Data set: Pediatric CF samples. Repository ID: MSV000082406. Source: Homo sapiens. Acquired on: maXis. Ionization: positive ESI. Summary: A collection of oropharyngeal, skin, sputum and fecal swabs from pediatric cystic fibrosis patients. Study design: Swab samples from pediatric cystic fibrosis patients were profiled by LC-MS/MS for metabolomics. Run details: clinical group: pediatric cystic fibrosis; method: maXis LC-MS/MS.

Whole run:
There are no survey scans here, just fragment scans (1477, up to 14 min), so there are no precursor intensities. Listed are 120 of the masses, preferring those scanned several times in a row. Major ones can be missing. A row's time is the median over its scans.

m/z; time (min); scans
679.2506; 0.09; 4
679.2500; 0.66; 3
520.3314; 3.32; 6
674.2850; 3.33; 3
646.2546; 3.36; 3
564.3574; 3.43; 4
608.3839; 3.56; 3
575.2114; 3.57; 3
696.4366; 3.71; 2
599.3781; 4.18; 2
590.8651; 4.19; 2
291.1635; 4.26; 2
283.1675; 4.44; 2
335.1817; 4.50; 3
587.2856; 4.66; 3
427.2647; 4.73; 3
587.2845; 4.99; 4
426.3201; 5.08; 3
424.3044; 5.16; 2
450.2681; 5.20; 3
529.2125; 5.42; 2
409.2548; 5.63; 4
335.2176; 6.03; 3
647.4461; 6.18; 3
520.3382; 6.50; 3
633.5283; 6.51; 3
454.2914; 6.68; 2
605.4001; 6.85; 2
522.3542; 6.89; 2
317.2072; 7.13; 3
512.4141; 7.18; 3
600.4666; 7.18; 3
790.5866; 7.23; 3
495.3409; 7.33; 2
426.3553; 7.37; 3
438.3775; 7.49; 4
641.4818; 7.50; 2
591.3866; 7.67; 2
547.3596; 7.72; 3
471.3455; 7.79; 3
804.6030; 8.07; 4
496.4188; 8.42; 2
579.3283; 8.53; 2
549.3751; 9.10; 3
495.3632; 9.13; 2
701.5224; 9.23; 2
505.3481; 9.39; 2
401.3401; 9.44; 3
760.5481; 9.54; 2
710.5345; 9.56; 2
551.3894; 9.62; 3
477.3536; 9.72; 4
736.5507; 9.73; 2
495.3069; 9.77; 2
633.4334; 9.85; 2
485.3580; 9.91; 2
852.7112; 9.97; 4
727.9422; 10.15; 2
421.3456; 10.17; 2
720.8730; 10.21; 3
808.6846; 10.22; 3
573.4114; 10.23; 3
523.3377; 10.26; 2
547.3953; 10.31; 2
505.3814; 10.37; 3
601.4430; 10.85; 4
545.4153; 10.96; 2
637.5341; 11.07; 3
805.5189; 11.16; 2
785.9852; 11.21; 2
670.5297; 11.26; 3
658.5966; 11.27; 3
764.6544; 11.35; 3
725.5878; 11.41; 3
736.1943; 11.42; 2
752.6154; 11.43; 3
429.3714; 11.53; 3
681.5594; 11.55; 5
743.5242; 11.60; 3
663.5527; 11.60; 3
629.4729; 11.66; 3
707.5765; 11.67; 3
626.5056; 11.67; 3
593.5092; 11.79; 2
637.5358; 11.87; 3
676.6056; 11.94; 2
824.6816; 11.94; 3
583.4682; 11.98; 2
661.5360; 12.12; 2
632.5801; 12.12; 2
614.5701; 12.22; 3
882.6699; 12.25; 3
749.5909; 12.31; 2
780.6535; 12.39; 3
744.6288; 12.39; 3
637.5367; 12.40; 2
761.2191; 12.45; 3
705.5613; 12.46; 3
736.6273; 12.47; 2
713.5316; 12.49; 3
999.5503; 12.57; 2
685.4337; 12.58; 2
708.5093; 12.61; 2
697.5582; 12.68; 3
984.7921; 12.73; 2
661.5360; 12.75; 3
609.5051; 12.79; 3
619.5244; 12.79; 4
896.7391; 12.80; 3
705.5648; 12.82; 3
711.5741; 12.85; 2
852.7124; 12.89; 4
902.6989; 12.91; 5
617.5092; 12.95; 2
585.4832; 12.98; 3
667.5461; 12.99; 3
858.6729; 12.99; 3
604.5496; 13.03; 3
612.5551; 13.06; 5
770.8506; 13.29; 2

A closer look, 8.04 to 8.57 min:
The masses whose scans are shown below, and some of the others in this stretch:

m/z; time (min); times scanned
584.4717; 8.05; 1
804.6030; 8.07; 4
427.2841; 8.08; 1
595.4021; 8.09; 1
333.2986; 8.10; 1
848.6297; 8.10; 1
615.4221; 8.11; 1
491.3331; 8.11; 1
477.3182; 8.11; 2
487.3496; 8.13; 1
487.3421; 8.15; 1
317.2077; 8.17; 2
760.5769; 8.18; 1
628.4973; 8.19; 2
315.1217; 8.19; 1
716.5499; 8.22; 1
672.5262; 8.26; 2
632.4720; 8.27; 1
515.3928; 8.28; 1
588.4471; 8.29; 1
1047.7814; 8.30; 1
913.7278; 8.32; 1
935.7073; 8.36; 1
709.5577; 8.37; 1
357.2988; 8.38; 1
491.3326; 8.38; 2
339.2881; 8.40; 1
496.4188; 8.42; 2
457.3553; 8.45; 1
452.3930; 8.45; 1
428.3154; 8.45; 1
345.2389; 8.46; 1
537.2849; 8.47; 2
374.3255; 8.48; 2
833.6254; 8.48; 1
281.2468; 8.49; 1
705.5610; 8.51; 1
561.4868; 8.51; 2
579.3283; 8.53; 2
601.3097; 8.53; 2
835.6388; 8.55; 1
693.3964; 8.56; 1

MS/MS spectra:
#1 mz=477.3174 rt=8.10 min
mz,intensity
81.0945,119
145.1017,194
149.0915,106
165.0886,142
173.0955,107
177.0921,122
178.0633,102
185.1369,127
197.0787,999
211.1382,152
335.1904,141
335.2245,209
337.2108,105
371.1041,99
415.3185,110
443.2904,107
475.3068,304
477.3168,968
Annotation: Low-mass fragments fit 149.0915 C5H13N2O3+, 145.1017 C11H13+. No confident formula. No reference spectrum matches.

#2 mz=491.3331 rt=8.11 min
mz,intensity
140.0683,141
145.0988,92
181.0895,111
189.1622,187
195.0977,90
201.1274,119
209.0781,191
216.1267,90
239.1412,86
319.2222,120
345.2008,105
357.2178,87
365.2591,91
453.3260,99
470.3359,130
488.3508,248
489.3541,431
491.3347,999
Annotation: No confident formula. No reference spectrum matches.

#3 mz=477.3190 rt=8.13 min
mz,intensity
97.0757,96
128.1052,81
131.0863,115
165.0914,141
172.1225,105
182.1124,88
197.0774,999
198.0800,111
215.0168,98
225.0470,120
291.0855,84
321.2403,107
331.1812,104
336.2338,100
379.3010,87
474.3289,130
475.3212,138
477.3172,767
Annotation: Low-mass fragments fit 165.0914 C10H13O2+, 97.0757 C5H9N2+. No confident formula. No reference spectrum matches.

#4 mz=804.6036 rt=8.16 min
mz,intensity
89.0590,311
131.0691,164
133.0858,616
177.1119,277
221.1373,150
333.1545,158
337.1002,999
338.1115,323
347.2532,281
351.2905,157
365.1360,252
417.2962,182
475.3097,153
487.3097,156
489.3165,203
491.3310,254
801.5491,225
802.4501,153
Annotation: Low-mass fragments fit 133.0858 C6H13O3+, 89.0590 C4H9O2+. Commonly read as 133.0858 (polyethylene glycol unit), 89.0590 (polyethylene glycol unit), though other structures fit. No confident formula. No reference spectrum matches.

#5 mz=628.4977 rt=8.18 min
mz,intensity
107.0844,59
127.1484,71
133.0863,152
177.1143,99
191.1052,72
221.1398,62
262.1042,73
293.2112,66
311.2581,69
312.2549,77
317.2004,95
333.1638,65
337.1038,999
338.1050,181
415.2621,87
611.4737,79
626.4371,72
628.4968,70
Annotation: Ion formula C32H70NO10+; adduct and structure open. A better scan would help confirm this.

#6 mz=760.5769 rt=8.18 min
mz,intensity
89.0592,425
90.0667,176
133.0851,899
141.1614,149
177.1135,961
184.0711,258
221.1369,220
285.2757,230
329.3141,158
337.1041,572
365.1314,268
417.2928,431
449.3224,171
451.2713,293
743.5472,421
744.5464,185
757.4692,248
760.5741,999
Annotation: Low-mass fragments fit 89.0592 C4H9O2+. Commonly read as 89.0592 (polyethylene glycol unit), though other structures fit. No confident formula. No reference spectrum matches.

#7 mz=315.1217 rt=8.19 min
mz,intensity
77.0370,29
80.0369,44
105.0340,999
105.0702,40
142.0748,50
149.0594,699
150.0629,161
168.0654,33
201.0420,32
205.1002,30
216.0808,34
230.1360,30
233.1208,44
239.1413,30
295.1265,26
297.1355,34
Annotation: [M+H]+ of C18H18O5; best candidate, uncertain: Diethylene glycol dibenzoate, O=C(OCCOCCOC(=O)c1ccccc1)c1ccccc1. A better scan would help confirm this.
Candidates for C18H18O5 [M+H]+, with the chance of each: Diethylene glycol dibenzoate, O=C(OCCOCCOC(=O)c1ccccc1)c1ccccc1 0.68 | other 0.32
Assigned peaks: 105.0340 C7H5O+ | 149.0594 C9H9O2+

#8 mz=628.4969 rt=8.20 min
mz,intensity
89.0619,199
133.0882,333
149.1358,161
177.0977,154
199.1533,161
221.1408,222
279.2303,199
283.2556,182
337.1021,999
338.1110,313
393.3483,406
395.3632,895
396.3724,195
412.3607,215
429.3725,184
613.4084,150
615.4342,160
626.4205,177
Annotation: Ion formula C32H70NO10+; adduct and structure open. A better scan would help confirm this.

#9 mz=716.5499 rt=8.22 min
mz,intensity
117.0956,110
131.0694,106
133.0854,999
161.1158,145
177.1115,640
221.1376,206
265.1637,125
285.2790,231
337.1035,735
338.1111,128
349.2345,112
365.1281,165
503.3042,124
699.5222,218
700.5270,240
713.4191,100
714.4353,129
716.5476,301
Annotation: C36H78NO12+; most likely C36H74O12 as [M+NH4]+. No structure assigned.
Candidates for C36H74O12 [M+NH4]+, with the chance of each: CCCCCCCCCCCCCCOCCOCCOCCOCCOCCOCCOCCOCCOCCOCCOCCO 0.21 | other 0.79
Assigned peaks: 131.0694 C6H11O3+ | 133.0854 C6H13O3+ | 177.1115 C8H17O4+ | 221.1376 C10H21O5+ | 265.1637 C12H25O6+ | 285.2790 C18H37O2+ | 503.3042 C22H47O12+ | 699.5222 C36H75O12+ (loss of NH3) | 716.5476 C36H78NO12+ precursor

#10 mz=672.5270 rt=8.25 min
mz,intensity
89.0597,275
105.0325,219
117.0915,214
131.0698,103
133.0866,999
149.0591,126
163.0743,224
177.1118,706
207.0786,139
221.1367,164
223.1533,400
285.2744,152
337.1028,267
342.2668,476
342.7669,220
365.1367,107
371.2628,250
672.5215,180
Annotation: Best ion formula, uncertain: C34H74NO11+. A better scan would help confirm this.
Candidates for C34H70O11 [M+NH4]+, with the chance of each: CCCCCCCCCCCCCCOCCOCCOCCOCCOCCOCCOCCOCCOCCOCCO 0.27 | CCCCCCCOCCOCCOCCOCCOCCOCCOCCOCCOCCOCCOCCCCCCC 0.04 | CCCCCCCCOCCOCCOCCOCCOCCOCCOCCOCCOCCOCCOCCCCCC 0.03 | other 0.66
Assigned peaks: 89.0597 C4H9O2+ | 105.0325 C7H5O+ | 117.0915 C6H13O2+ | 131.0698 C6H11O3+ | 133.0866 C6H13O3+ | 149.0591 C9H9O2+ | 163.0743 C10H11O2+ | 177.1118 C8H17O4+ | 223.1533 C10H23O5+ | 672.5215 C34H74NO11+ precursor

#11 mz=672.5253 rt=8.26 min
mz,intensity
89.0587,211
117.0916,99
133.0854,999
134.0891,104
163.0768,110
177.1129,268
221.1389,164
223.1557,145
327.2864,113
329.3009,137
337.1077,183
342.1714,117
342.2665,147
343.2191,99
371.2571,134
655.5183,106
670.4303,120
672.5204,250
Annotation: Best ion formula, uncertain: C34H74NO11+. A better scan would help confirm this.

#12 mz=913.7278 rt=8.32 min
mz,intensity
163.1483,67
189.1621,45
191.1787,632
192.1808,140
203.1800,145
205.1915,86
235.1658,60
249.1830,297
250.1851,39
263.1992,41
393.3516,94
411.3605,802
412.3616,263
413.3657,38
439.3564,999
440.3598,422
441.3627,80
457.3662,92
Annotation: Ion formula C60H97O6+; adduct and structure open.
Assigned peaks: 163.1483 C12H19+ | 191.1787 C14H23+ | 203.1800 C15H23+ | 263.1992 C17H27O2+ | 393.3516 C29H45+ | 411.3605 C29H47O+ | 439.3564 C30H47O2+ | 457.3662 C30H49O3+

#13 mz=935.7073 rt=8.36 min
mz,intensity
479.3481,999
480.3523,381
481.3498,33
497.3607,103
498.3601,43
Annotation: Best ion formula, uncertain: C60H96NaO6+.
Assigned peaks: 479.3481 C30H48NaO3+

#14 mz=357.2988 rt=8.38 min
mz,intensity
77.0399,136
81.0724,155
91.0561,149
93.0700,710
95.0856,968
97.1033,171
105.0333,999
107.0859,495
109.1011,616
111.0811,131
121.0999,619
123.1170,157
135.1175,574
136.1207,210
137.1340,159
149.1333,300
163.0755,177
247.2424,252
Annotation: C21H41O4+; most likely C21H40O4 as [M+H]+. No structure assigned.
Assigned peaks: 93.0700 C7H9+ | 95.0856 C7H11+ | 105.0333 C7H5O+ | 107.0859 C8H11+ | 109.1011 C8H13+ | 111.0811 C7H11O+ | 123.1170 C9H15+ | 135.1175 C10H15+ | 149.1333 C11H17+ | 247.2424 C18H31+

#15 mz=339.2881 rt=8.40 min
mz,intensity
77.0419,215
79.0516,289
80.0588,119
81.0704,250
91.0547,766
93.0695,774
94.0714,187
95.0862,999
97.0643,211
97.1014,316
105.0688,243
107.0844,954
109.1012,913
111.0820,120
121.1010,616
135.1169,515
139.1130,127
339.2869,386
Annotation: Elutes with scan 14, and the two masses fit one molecule, C21H40O4, as [M+H]+ there and [M+H-H2O]+ here. The ion is then C21H39O3+.
Assigned peaks: 81.0704 C6H9+ | 91.0547 C7H7+ | 93.0695 C7H9+ | 95.0862 C7H11+ | 97.0643 C6H9O+ | 97.1014 C7H13+ | 105.0688 C8H9+ | 109.1012 C8H13+ | 121.1010 C9H13+ | 135.1169 C10H15+ | 339.2869 C21H39O3+ precursor

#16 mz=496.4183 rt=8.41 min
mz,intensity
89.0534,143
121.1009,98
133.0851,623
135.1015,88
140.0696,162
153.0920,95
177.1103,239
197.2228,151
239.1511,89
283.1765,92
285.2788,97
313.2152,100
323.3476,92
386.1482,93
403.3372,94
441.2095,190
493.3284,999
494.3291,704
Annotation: Best ion formula, uncertain: C26H58NO7+. Much of the strong signal is not assigned to this ion.

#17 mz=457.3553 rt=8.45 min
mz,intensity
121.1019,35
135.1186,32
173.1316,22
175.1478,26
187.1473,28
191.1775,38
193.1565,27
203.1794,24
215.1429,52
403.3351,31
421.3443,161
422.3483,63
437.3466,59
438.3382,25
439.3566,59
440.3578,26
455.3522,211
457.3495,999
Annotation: Low-mass fragments fit 173.1316 C13H17+. No confident formula. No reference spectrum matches.

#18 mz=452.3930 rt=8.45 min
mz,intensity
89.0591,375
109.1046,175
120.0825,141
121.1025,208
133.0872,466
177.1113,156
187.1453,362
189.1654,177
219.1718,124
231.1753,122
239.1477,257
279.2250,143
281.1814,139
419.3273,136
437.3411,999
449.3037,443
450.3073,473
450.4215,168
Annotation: Best ion formula, uncertain: C24H54NO6+. Much of the strong signal is not assigned to this ion.

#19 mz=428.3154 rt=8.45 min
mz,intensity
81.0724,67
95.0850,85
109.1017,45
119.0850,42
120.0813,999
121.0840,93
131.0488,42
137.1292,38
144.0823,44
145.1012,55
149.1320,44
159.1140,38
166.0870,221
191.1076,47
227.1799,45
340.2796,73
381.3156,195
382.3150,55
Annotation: Likely the lipid FA 18:2 amide of phenylalanine (C27H41NO3, [M+H]+).
Assigned peaks: 95.0850 C7H11+ | 109.1017 C8H13+ | 119.0850 C9H11+ | 120.0813 C8H10N+ | 131.0488 C9H7O+ | 145.1012 C11H13+ | 149.1320 C11H17+ | 166.0870 C9H12NO2+ | 227.1799 C17H23+

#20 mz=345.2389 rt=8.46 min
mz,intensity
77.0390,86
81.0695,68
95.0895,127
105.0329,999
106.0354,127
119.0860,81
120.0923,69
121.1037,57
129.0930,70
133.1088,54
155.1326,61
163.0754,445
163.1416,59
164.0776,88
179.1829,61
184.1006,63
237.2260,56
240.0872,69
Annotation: Best ion formula, uncertain: C20H34NaO3+.
Assigned peaks: 77.0390 C6H5+ | 81.0695 C6H9+ | 105.0329 C7H5O+ | 119.0860 C9H11+ | 163.0754 C10H11O2+

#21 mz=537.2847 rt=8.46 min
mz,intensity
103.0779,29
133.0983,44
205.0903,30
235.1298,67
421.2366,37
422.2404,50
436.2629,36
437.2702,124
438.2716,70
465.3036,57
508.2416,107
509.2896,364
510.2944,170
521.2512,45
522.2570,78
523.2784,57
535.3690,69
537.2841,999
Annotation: Best ion formula, uncertain: C33H37N4O3+.

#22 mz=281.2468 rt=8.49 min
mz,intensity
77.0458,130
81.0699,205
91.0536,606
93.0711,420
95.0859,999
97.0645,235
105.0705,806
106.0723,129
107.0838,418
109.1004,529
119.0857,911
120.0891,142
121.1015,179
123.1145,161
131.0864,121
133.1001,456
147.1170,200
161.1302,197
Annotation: Tentatively the lipid FA 18:2 (C18H32O2, [M+H]+).
Assigned peaks: 81.0699 C6H9+ | 91.0536 C7H7+ | 95.0859 C7H11+ | 97.0645 C6H9O+ | 105.0705 C8H9+ | 109.1004 C8H13+ | 119.0857 C9H11+ | 121.1015 C9H13+ | 133.1001 C10H13+ | 147.1170 C11H15+

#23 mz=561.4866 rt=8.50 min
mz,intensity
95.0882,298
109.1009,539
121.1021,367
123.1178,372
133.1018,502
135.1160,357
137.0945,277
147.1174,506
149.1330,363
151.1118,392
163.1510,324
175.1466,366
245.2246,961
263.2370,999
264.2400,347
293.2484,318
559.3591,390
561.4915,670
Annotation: Elutes with scan 22, and together they fit one molecule, C18H32O2, as [M+H]+ there and [2M+H]+ here. Without that clue: Low-mass fragments fit 151.1118 C10H15O+, 149.1330 C11H17+, 147.1174 C11H15+, 135.1160 C10H15+, 109.1009 C8H13+. No confident formula. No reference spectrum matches.

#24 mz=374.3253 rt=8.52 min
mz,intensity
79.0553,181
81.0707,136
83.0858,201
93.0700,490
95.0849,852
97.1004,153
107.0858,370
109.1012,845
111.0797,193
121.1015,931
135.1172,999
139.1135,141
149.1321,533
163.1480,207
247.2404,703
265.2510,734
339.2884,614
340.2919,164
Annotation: MG 18:1, C21H40O4, [M+NH4]+ (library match).
Assigned peaks: 81.0707 C6H9+ | 83.0858 C6H11+ | 93.0700 C7H9+ | 95.0849 C7H11+ | 97.1004 C7H13+ | 107.0858 C8H11+ | 109.1012 C8H13+ | 111.0797 C7H11O+ | 121.1015 C9H13+ | 135.1172 C10H15+ | 149.1321 C11H17+ | 163.1480 C12H19+ | 265.2510 C18H33O+ | 339.2884 C21H39O3+ (loss of H2O + NH3)

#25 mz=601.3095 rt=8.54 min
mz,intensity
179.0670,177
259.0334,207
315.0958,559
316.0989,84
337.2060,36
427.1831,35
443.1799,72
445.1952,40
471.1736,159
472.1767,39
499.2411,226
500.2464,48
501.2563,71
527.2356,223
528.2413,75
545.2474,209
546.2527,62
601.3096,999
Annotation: C28H51NaO10P+; most likely C28H51O10P as [M+Na]+. No structure assigned.
Assigned peaks: 179.0670 C8H12NaO3+ | 259.0334 C8H13NaO6P+ | 315.0958 C12H21NaO6P+ | 427.1831 C19H33NaO7P+ | 443.1799 C19H33NaO8P+ | 445.1952 C19H35NaO8P+ | 471.1736 C20H33NaO9P+ | 499.2411 C23H41NaO8P+ | 501.2563 C23H43NaO8P+ | 527.2356 C24H41NaO9P+ (loss of C4H10O) | 545.2474 C24H43NaO10P+ (loss of C4H8) | 601.3096 C28H51NaO10P+ precursor

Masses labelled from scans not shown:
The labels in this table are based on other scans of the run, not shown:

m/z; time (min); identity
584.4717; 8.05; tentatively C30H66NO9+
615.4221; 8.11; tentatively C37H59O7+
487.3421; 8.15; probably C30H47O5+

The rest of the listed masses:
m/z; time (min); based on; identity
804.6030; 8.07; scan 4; unlabelled
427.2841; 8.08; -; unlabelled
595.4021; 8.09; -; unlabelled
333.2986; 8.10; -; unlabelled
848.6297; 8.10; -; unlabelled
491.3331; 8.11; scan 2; unlabelled
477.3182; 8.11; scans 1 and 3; unlabelled
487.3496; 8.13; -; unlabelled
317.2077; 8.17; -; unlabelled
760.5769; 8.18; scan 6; unlabelled
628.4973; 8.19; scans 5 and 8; probably C32H70NO10+
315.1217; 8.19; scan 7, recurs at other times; tentatively Diethylene glycol dibenzoate, C18H18O5 [M+H]+, usually a lab contaminant (perhaps background, or a peak's tail)
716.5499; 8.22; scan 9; probably C36H74O12 [M+NH4]+
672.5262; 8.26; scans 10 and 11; tentatively C34H74NO11+
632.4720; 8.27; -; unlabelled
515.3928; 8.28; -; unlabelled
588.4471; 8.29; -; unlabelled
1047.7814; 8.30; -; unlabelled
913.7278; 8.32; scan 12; C60H97O6+
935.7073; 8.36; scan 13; tentatively C60H96NaO6+
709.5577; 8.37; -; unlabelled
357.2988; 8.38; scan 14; probably C21H40O4 [M+H]+
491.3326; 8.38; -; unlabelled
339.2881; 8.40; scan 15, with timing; probably [M+H-H2O]+ of the molecule that gives 374.3255 (putatively MG 18:1)
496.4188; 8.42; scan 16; tentatively C26H58NO7+ (the spectrum may be mixed)
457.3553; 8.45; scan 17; unlabelled
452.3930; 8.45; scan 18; tentatively C24H54NO6+ (the spectrum may be mixed)
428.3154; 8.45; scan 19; likely FA 18:2 amide of phenylalanine, C27H41NO3 [M+H]+
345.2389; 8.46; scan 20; tentatively C20H34NaO3+
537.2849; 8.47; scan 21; tentatively C33H37N4O3+
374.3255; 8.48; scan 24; putatively MG 18:1, C21H40O4 [M+NH4]+
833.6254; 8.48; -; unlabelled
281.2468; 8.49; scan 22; tentatively FA 18:2, C18H32O2 [M+H]+
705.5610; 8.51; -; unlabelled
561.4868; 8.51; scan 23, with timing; probably [2M+H]+ of the molecule that gives 281.2468 (tentatively FA 18:2)
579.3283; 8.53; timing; probably [M+H]+ of the molecule that gives 601.3097 (C28H51O10P)
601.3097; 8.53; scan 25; probably C28H51O10P [M+Na]+
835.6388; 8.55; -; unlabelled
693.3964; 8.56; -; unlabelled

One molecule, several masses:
- At 8.48 min, 2 masses probably come from one molecule, putatively MG 18:1 (C21H40O4): 374.3255 [M+NH4]+ and 339.2881 [M+H-H2O]+.
- At 8.49 min, 2 masses probably come from one molecule, tentatively FA 18:2 (C18H32O2): 281.2468 [M+H]+ and 561.4868 [2M+H]+.
- At 8.53 min, 2 masses probably come from one molecule, C28H51O10P: 601.3097 [M+Na]+ and 579.3283 [M+H]+.